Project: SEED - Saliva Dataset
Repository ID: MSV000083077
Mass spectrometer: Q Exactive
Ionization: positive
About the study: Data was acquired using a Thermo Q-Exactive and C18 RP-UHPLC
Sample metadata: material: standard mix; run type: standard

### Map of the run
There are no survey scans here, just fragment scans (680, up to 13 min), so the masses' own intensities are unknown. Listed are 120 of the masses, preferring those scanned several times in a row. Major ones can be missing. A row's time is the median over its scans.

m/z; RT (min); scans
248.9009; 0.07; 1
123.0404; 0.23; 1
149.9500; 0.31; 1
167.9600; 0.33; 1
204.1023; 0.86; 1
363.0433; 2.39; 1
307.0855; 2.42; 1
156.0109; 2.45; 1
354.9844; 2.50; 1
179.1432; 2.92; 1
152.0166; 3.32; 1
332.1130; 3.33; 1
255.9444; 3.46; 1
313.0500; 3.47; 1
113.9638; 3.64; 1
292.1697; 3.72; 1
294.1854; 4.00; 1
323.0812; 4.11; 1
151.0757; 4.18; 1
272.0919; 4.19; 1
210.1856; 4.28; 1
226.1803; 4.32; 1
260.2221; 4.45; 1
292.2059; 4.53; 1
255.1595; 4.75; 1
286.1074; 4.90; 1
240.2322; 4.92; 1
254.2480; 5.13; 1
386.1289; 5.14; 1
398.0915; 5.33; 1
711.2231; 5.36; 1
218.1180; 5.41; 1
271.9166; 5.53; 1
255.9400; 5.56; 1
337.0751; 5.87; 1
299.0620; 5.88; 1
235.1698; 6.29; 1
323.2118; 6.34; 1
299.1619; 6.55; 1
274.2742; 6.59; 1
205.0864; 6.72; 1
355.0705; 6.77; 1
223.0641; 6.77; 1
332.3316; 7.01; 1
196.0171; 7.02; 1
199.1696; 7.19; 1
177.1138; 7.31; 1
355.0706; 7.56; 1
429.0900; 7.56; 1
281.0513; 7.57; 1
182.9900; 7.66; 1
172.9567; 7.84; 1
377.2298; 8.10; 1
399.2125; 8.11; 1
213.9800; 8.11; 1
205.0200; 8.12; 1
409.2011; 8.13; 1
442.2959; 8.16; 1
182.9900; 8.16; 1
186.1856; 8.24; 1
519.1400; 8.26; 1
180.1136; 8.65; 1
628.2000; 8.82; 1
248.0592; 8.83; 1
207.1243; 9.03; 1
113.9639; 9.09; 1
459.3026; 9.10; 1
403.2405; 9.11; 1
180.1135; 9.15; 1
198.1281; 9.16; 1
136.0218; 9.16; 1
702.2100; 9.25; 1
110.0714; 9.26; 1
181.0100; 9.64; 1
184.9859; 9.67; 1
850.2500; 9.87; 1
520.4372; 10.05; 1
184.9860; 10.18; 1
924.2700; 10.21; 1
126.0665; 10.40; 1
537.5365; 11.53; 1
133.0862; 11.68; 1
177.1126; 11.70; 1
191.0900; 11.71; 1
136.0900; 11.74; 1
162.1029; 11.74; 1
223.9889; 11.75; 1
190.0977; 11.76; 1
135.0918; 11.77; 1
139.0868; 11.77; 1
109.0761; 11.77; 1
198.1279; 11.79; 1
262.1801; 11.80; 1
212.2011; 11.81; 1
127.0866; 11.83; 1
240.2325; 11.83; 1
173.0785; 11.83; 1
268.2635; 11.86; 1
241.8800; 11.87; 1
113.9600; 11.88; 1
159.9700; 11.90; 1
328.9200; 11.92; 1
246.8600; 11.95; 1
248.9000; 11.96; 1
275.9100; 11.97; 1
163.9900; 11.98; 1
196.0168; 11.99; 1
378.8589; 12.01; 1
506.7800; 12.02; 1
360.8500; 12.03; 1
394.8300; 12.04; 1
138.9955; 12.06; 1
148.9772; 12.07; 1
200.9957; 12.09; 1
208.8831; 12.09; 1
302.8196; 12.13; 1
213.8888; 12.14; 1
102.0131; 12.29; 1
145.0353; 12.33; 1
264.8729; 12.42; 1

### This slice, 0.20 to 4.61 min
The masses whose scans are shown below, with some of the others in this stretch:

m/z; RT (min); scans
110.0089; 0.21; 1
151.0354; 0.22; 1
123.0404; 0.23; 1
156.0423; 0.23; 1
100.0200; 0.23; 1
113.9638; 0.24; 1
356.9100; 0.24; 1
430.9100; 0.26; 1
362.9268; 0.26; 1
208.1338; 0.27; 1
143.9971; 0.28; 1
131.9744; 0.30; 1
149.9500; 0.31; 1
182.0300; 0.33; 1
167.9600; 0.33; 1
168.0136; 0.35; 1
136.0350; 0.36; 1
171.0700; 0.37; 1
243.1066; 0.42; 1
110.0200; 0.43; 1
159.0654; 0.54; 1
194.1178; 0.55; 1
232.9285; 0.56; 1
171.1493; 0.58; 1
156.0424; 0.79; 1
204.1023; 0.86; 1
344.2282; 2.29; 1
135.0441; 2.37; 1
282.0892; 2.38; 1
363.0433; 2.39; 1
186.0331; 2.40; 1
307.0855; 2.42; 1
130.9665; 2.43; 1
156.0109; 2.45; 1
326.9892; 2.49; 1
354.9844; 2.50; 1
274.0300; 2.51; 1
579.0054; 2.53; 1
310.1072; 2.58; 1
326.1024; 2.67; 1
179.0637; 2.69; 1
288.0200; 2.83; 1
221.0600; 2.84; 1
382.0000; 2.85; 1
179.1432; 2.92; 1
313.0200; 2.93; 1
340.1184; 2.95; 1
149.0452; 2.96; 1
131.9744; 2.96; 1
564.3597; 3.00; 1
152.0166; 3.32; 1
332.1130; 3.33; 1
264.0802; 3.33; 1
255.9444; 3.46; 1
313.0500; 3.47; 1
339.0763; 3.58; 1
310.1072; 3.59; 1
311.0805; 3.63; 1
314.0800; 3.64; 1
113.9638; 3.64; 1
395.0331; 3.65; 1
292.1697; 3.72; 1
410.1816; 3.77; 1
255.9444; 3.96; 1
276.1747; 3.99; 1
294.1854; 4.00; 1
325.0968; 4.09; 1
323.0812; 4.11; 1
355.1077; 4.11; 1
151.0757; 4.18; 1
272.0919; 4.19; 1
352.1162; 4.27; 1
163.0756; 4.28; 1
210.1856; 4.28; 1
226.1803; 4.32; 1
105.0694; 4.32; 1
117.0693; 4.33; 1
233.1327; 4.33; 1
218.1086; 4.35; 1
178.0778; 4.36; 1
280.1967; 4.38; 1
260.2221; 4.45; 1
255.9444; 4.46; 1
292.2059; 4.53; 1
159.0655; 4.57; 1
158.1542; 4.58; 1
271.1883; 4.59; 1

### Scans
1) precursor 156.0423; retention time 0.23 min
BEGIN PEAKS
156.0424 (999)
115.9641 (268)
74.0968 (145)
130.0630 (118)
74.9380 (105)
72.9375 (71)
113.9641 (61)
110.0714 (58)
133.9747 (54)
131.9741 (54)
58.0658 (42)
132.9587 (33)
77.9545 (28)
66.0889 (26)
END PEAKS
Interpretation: Reads as inorganic or metal-containing ion. A better scan would help confirm this.

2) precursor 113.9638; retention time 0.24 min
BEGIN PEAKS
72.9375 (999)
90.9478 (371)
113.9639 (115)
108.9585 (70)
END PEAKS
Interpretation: Reads as iron adduct ion (FeC2H4NO+).

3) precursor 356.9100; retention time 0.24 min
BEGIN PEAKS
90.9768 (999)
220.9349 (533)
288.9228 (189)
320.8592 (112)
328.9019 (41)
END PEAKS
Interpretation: Reads as inorganic or metal-containing ion.

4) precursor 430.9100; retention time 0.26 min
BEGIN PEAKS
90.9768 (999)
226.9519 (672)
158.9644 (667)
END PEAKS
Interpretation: Reads as salt cluster ion.

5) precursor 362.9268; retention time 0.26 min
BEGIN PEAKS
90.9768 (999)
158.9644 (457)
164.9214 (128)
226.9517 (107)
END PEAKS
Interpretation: Reads as salt cluster ion.

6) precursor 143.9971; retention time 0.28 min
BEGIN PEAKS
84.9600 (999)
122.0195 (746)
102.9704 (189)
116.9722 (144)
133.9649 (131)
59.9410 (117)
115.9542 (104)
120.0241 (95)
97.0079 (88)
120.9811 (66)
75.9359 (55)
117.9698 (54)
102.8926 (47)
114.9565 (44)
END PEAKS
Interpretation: Reads as inorganic or metal-containing ion. A better scan would help confirm this.

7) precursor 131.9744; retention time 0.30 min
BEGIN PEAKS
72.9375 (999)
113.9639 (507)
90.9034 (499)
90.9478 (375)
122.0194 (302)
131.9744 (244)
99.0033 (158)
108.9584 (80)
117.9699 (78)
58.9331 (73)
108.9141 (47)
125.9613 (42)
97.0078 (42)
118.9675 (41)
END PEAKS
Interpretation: Reads as inorganic or metal-containing ion.

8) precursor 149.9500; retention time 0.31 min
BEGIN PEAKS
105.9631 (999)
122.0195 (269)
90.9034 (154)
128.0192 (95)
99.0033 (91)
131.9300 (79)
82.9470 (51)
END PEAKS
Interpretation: Reads as inorganic or metal-containing ion.

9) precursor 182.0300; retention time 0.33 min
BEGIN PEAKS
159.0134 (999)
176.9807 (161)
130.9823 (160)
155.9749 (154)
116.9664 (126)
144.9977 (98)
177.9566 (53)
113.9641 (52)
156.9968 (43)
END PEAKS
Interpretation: Reads as inorganic or metal-containing ion.

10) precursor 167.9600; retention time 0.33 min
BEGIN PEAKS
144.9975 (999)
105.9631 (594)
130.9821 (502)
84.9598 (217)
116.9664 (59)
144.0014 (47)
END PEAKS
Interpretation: Reads as inorganic or metal-containing ion.

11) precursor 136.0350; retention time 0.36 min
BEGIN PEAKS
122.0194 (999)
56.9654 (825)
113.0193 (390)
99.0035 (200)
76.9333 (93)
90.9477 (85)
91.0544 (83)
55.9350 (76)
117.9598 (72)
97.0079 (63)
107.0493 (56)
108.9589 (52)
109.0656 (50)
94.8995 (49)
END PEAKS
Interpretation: No confident formula. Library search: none.

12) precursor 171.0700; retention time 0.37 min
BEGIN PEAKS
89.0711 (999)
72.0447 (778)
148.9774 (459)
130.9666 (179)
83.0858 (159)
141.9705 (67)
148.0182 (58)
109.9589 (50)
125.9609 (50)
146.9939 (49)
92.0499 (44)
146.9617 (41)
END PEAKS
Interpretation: No confident formula. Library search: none.

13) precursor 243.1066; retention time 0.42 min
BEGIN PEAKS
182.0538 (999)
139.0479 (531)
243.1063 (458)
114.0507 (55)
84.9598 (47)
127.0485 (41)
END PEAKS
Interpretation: Ion formula probably C7H16N4NaO4+.
Peak formulas, by exact mass:
- 243.1063 C7H16N4NaO4+ (precursor)
- 182.0538 C5H9N3NaO3+ loss of C2H7NO
- 139.0479 C4H8N2NaO2+ loss of C3H8N2O2
- 127.0485 C3H8N2NaO2+ loss of C4H8N2O2

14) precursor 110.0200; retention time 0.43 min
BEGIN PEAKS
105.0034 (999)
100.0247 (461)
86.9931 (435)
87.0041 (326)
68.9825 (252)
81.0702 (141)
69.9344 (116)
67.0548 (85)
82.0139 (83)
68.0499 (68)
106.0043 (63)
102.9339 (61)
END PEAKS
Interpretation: No confident formula. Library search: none.

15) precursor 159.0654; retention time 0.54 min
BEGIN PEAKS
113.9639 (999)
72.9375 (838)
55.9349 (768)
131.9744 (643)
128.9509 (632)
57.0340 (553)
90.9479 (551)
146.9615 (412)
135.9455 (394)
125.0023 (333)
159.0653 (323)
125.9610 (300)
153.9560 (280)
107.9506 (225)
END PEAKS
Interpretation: Ion formula probably C7H11O4+. A better scan would help confirm this. Some main peaks are unassigned, so the spectrum may be mixed.

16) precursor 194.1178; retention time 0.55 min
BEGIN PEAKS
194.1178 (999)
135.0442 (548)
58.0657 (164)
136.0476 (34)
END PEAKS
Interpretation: [M]+ of C11H16NO2; best candidate, uncertain: (4-carboxyphenyl)methyl-trimethylazanium, C[N+](C)(C)Cc1ccc(C(=O)O)cc1.
Peak formulas, by exact mass:
- 194.1178 C11H16NO2+ (precursor)
- 135.0442 C8H7O2+ loss of C3H9N
- 58.0657 C3H8N+ loss of C8H8O2
Chance of each structure for C11H16NO2 [M]+:
- (4-carboxyphenyl)methyl-trimethylazanium, C[N+](C)(C)Cc1ccc(C(=O)O)cc1: 0.58
- (3-carboxyphenyl)methyl-trimethylazanium, C[N+](C)(C)Cc1cccc(C(=O)O)c1: 0.06
- something else: 0.36

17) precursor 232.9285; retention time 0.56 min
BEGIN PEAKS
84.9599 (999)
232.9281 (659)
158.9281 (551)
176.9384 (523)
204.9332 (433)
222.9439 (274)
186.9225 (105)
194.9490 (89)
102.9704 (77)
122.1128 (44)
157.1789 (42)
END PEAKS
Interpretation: Reads as inorganic or metal-containing ion.

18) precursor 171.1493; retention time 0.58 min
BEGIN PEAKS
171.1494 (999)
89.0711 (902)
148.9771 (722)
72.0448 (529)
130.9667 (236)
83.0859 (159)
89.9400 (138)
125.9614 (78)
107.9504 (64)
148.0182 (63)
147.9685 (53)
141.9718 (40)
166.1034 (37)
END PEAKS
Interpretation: [M+H]+ of C9H18N2O; best candidate, uncertain: 3-Cyclohexyl-1,1-dimethylurea, CN(C)C(=O)NC1CCCCC1.
Peak formulas, by exact mass:
- 171.1494 C9H19N2O+ (precursor)
- 89.0711 C3H9N2O+ loss of C6H10
- 83.0859 C6H11+ loss of C3H8N2O
- 72.0448 C3H6NO+ loss of C6H13N
Chance of each structure for C9H18N2O [M+H]+:
- 3-Cyclohexyl-1,1-dimethylurea, CN(C)C(=O)NC1CCCCC1: 0.59
- something else: 0.41

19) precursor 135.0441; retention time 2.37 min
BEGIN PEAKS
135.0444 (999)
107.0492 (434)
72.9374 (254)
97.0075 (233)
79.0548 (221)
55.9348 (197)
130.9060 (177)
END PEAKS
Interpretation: Ion formula C8H7O2+; adduct and structure open.

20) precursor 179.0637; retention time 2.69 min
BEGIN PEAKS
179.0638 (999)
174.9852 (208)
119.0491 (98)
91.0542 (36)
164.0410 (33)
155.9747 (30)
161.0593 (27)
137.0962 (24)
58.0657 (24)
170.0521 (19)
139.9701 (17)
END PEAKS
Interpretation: No confident formula. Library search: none.

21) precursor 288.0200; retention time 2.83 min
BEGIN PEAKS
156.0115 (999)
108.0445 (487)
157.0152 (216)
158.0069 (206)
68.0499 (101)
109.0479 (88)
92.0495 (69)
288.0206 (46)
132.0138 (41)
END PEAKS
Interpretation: [M+H]+ of C10H10ClN3O3S; best candidate, uncertain: Cc1onc(NS(=O)(=O)c2ccc(N)cc2)c1Cl.
Peak formulas, by exact mass:
- 288.0206 C10H11ClN3O3S+ (precursor)
- 156.0115 C6H6NO2S+ loss of C4H5ClN2O
- 108.0445 C6H6NO+ loss of C4H5ClN2O2S
- 92.0495 C6H6N+ loss of C4H5ClN2O3S
- 68.0499 C4H6N+
Chance of each structure for C10H10ClN3O3S [M+H]+:
- Cc1onc(NS(=O)(=O)c2ccc(N)cc2)c1Cl: 0.67
- something else: 0.33

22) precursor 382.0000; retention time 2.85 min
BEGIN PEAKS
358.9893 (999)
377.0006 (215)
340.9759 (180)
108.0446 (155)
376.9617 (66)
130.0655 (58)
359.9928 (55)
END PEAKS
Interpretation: No confident formula. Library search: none.

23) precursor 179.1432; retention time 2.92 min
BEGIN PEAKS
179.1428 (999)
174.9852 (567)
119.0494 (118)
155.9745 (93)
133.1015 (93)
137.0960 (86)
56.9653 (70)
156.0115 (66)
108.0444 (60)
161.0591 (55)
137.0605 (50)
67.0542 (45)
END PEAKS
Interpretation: Ion formula probably C12H19O+.

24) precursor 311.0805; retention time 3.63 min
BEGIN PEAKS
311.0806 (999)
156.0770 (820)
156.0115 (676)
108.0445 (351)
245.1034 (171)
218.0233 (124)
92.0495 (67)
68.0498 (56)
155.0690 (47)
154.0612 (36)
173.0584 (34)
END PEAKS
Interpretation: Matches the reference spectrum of Sulfadimethoxine. Formula C12H14N4O4S, ion [M+H]+, structure COc1cc(NS(=O)(=O)c2ccc(N)cc2)nc(OC)n1. Could also be Sulfadoxine (COc1ncnc(NS(=O)(=O)c2ccc(N)cc2)c1OC). Belongs to Benzenoids / Benzene and substituted derivatives.
Peak formulas, by exact mass:
- 311.0806 C12H15N4O4S+ (precursor)
- 245.1034 C12H13N4O2+ loss of H2O2S
- 218.0233 C6H8N3O4S+ loss of C6H7N
- 156.0770 C6H10N3O2+ loss of C6H5NO2S
- 156.0115 C6H6NO2S+ loss of C6H9N3O2
- 154.0612 C6H8N3O2+ loss of C6H7NO2S
- 108.0445 C6H6NO+
- 92.0495 C6H6N+

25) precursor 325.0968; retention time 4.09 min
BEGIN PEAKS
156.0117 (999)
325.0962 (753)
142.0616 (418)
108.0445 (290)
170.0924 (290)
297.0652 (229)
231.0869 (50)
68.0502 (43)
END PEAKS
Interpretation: Ion C13H17N4O4S+, likely [M+H]+ of C13H16N4O4S; structure open. Class: Benzene and substituted derivatives.
Peak formulas, by exact mass:
- 325.0962 C13H17N4O4S+ (precursor)
- 297.0652 C11H13N4O4S+ loss of C2H4
- 231.0869 C11H11N4O2+ loss of C2H6O2S
- 170.0924 C7H12N3O2+ loss of C6H5NO2S
- 156.0117 C6H6NO2S+ loss of C7H11N3O2
- 142.0616 C5H8N3O2+ loss of C8H9NO2S
- 108.0445 C6H6NO+
- 68.0502 C4H6N+
Chance of each structure for C13H16N4O4S [M+H]+:
- CCOc1nc(NS(=O)(=O)c2ccc(N)cc2)cc(OC)n1 (in silico): 0.09
- CCOc1cc(NS(=O)(=O)c2ccc(N)cc2)nc(OC)n1 (in silico): 0.05
- CCOc1cc(OC)nc(NS(=O)(=O)c2ccc(N)cc2)n1 (in silico): 0.03
- something else: 0.83

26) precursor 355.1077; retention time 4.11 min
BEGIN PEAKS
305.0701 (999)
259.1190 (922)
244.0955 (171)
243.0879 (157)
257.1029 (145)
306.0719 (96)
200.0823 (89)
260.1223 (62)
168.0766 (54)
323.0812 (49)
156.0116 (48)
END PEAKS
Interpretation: Ion C14H19N4O5S+, likely [M+H]+ of C14H18N4O5S; structure open.
Peak formulas, by exact mass:
- 323.0812 C13H15N4O4S+ loss of CH4O
- 305.0701 C13H13N4O3S+
- 259.1190 C13H15N4O2+ loss of CH4O3S
- 257.1029 C13H13N4O2+
- 244.0955 C12H12N4O2+•
- 243.0879 C12H11N4O2+
- 200.0823 C11H10N3O+ loss of C3H9NO4S
- 168.0766 C7H10N3O2+ loss of C7H9NO3S
- 156.0116 C6H6NO2S+ loss of C8H13N3O3

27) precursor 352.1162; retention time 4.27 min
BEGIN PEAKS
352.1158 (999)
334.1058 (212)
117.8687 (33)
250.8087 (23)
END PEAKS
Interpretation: Ion formula probably C18H19NNaO5+.
Peak formulas, by exact mass:
- 352.1158 C18H19NNaO5+ (precursor)
- 334.1058 C18H17NNaO4+ loss of H2O

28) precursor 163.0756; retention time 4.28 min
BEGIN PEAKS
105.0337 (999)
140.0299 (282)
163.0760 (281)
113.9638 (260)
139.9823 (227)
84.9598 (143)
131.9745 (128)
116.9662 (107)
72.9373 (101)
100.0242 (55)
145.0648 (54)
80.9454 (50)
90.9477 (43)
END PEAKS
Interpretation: Ion formula C10H11O2+; adduct and structure open.

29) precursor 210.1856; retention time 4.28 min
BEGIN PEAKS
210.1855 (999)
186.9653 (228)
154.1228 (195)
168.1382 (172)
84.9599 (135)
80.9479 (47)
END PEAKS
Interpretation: Ion formula probably C13H24NO+. A better scan would help confirm this.

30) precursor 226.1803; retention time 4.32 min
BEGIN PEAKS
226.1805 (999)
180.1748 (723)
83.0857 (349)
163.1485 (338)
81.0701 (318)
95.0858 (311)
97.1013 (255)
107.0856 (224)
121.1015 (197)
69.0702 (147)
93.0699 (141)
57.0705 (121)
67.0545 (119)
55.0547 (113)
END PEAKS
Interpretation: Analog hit: FA 13:1;O2 | [M+H-H2O]+ | delta -0.9840 | +HN -O. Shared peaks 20, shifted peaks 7. That gives C13H24NO2+. Most simply O replaced by NH (such as acid to amide), position undetermined. The formula is firmer than the structure.
Peak formulas, by exact mass:
- 226.1805 C13H24NO2+ (precursor)
- 180.1748 C12H22N+ loss of CH2O2
- 163.1485 C12H19+ loss of CH5NO2
- 121.1015 C9H13+ loss of C4H11NO2
- 107.0856 C8H11+ loss of C5H13NO2
- 97.1013 C7H13+ loss of C6H11NO2
- 95.0858 C7H11+ loss of C6H13NO2
- 93.0699 C7H9+ loss of C6H15NO2
- 83.0857 C6H11+ loss of C7H13NO2
- 81.0701 C6H9+ loss of C7H15NO2
- 69.0702 C5H9+ loss of C8H15NO2
- 67.0545 C5H7+ loss of C8H17NO2
- 57.0705 C4H9+ loss of C9H15NO2
- 55.0547 C4H7+ loss of C9H17NO2

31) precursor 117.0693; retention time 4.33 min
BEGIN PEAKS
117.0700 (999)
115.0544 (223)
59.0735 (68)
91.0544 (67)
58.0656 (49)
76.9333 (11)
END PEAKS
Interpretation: Ion formula C9H9+; adduct and structure open.

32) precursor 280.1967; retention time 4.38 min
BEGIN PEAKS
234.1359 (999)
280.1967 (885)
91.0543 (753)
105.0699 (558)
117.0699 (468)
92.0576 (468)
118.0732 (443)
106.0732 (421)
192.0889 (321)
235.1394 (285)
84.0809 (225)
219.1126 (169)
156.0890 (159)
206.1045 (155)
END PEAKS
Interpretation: No confident formula. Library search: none.

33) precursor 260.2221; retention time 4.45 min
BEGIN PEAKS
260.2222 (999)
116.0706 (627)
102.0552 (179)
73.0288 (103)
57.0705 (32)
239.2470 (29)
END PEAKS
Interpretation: Ion C14H30NO3+, likely [M+H]+ of C14H29NO3; structure open.
Peak formulas, by exact mass:
- 260.2222 C14H30NO3+ (precursor)
- 116.0706 C5H10NO2+ loss of C9H20O
- 102.0552 C4H8NO2+ loss of C10H22O
- 73.0288 C3H5O2+ loss of C11H25NO
- 57.0705 C4H9+

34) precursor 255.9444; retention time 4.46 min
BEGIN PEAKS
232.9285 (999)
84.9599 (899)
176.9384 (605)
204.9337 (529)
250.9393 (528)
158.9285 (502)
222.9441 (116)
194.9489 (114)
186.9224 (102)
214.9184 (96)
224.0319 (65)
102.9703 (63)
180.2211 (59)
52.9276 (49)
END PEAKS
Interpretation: Reads as inorganic or metal-containing ion.

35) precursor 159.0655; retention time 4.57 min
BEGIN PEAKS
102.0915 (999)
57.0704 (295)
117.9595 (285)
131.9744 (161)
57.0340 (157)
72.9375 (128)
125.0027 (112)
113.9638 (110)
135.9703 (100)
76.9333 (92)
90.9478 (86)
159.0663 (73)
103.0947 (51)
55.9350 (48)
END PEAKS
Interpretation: Ion formula C7H11O4+; adduct and structure open. A better scan would help confirm this.

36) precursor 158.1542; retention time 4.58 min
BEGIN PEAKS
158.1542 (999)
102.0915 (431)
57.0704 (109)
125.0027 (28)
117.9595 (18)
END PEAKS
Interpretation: Ion C9H20NO+, likely [M+H]+ of C9H19NO; structure open.
Peak formulas, by exact mass:
- 158.1542 C9H20NO+ (precursor)
- 102.0915 C5H12NO+ loss of C4H8
- 57.0704 C4H9+ loss of C5H11NO

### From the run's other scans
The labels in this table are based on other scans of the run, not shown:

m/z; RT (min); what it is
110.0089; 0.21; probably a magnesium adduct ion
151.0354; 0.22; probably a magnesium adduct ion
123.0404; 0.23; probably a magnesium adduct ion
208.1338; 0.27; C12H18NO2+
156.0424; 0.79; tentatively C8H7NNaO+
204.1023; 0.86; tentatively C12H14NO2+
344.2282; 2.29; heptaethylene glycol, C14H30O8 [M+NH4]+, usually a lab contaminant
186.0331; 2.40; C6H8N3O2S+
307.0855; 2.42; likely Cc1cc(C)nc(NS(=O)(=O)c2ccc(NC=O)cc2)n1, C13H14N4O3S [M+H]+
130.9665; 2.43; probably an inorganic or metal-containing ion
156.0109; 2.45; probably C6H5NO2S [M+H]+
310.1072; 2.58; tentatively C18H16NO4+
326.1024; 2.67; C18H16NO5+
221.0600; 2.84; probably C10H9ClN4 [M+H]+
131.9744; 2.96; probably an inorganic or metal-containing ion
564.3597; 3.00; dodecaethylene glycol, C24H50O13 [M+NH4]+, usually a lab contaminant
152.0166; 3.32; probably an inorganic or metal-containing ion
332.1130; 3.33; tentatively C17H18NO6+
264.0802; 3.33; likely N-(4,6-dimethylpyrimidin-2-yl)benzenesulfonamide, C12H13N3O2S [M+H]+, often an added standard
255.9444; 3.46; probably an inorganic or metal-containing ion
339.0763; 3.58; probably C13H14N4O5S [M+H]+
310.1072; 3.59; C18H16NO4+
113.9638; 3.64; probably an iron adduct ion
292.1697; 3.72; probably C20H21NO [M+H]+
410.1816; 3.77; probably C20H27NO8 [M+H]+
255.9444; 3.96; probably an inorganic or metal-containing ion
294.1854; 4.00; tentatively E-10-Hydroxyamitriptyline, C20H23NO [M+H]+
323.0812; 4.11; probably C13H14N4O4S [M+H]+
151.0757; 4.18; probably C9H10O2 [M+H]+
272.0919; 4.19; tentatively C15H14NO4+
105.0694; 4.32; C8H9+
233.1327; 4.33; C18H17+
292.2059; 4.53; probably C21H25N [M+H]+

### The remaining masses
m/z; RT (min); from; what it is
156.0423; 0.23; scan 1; probably an inorganic or metal-containing ion
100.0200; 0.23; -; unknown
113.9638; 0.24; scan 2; probably an iron adduct ion
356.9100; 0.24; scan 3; probably an inorganic or metal-containing ion
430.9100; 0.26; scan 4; probably a salt cluster ion
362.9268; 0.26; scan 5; probably a salt cluster ion
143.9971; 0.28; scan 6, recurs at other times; probably an inorganic or metal-containing ion (perhaps background, or a peak's tail)
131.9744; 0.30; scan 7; probably an inorganic or metal-containing ion
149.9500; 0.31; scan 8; probably an inorganic or metal-containing ion
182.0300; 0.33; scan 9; probably an inorganic or metal-containing ion
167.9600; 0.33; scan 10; probably an inorganic or metal-containing ion
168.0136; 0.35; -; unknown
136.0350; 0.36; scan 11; unknown
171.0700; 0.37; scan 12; unknown
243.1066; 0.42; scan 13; tentatively C7H16N4NaO4+
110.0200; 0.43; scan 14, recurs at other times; unknown (perhaps background, or a peak's tail)
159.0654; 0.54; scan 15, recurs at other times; tentatively C7H11O4+ (the spectrum may be mixed) (perhaps background, or a peak's tail)
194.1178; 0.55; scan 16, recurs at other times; tentatively (4-carboxyphenyl)methyl-trimethylazanium, C11H16NO2 [M]+, usually a lab contaminant (perhaps background, or a peak's tail)
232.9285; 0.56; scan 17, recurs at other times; probably an inorganic or metal-containing ion (perhaps background, or a peak's tail)
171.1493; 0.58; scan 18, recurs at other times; tentatively 3-Cyclohexyl-1,1-dimethylurea, C9H18N2O [M+H]+ (perhaps background, or a peak's tail)
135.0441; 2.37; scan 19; probably C8H7O2+
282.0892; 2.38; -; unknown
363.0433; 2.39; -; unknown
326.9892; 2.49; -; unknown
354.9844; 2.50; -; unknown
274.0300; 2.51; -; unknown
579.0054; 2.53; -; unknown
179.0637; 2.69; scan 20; unknown
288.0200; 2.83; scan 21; tentatively Cc1onc(NS(=O)(=O)c2ccc(N)cc2)c1Cl, C10H10ClN3O3S [M+H]+, often an added standard
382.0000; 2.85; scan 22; unknown
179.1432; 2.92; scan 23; tentatively C12H19O+
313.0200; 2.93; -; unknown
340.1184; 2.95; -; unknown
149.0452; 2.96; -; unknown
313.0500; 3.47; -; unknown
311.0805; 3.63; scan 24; putatively Sulfadimethoxine or an isomer, C12H14N4O4S [M+H]+, often an added standard
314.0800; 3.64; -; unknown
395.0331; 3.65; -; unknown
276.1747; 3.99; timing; probably [M+H-H2O]+ of the molecule that gives 294.1854 (tentatively E-10-Hydroxyamitriptyline)
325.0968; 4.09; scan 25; probably C13H16N4O4S [M+H]+
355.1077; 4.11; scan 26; probably C14H18N4O5S [M+H]+
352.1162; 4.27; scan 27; tentatively C18H19NNaO5+
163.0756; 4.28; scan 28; probably C10H11O2+
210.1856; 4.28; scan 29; tentatively C13H24NO+
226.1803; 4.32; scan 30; C13H24NO2+
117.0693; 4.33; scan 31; probably C9H9+
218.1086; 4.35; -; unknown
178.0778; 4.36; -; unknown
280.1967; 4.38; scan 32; unknown
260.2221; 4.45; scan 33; probably C14H29NO3 [M+H]+
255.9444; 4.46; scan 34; probably an inorganic or metal-containing ion
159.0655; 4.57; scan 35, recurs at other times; probably C7H11O4+ (perhaps background, or a peak's tail)
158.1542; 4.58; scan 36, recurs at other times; probably C9H19NO [M+H]+ (perhaps background, or a peak's tail)
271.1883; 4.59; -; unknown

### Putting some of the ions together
- At 4.00 min, 2 masses probably come from one molecule, tentatively E-10-Hydroxyamitriptyline (C20H23NO): 294.1854 [M+H]+ and 276.1747 [M+H-H2O]+.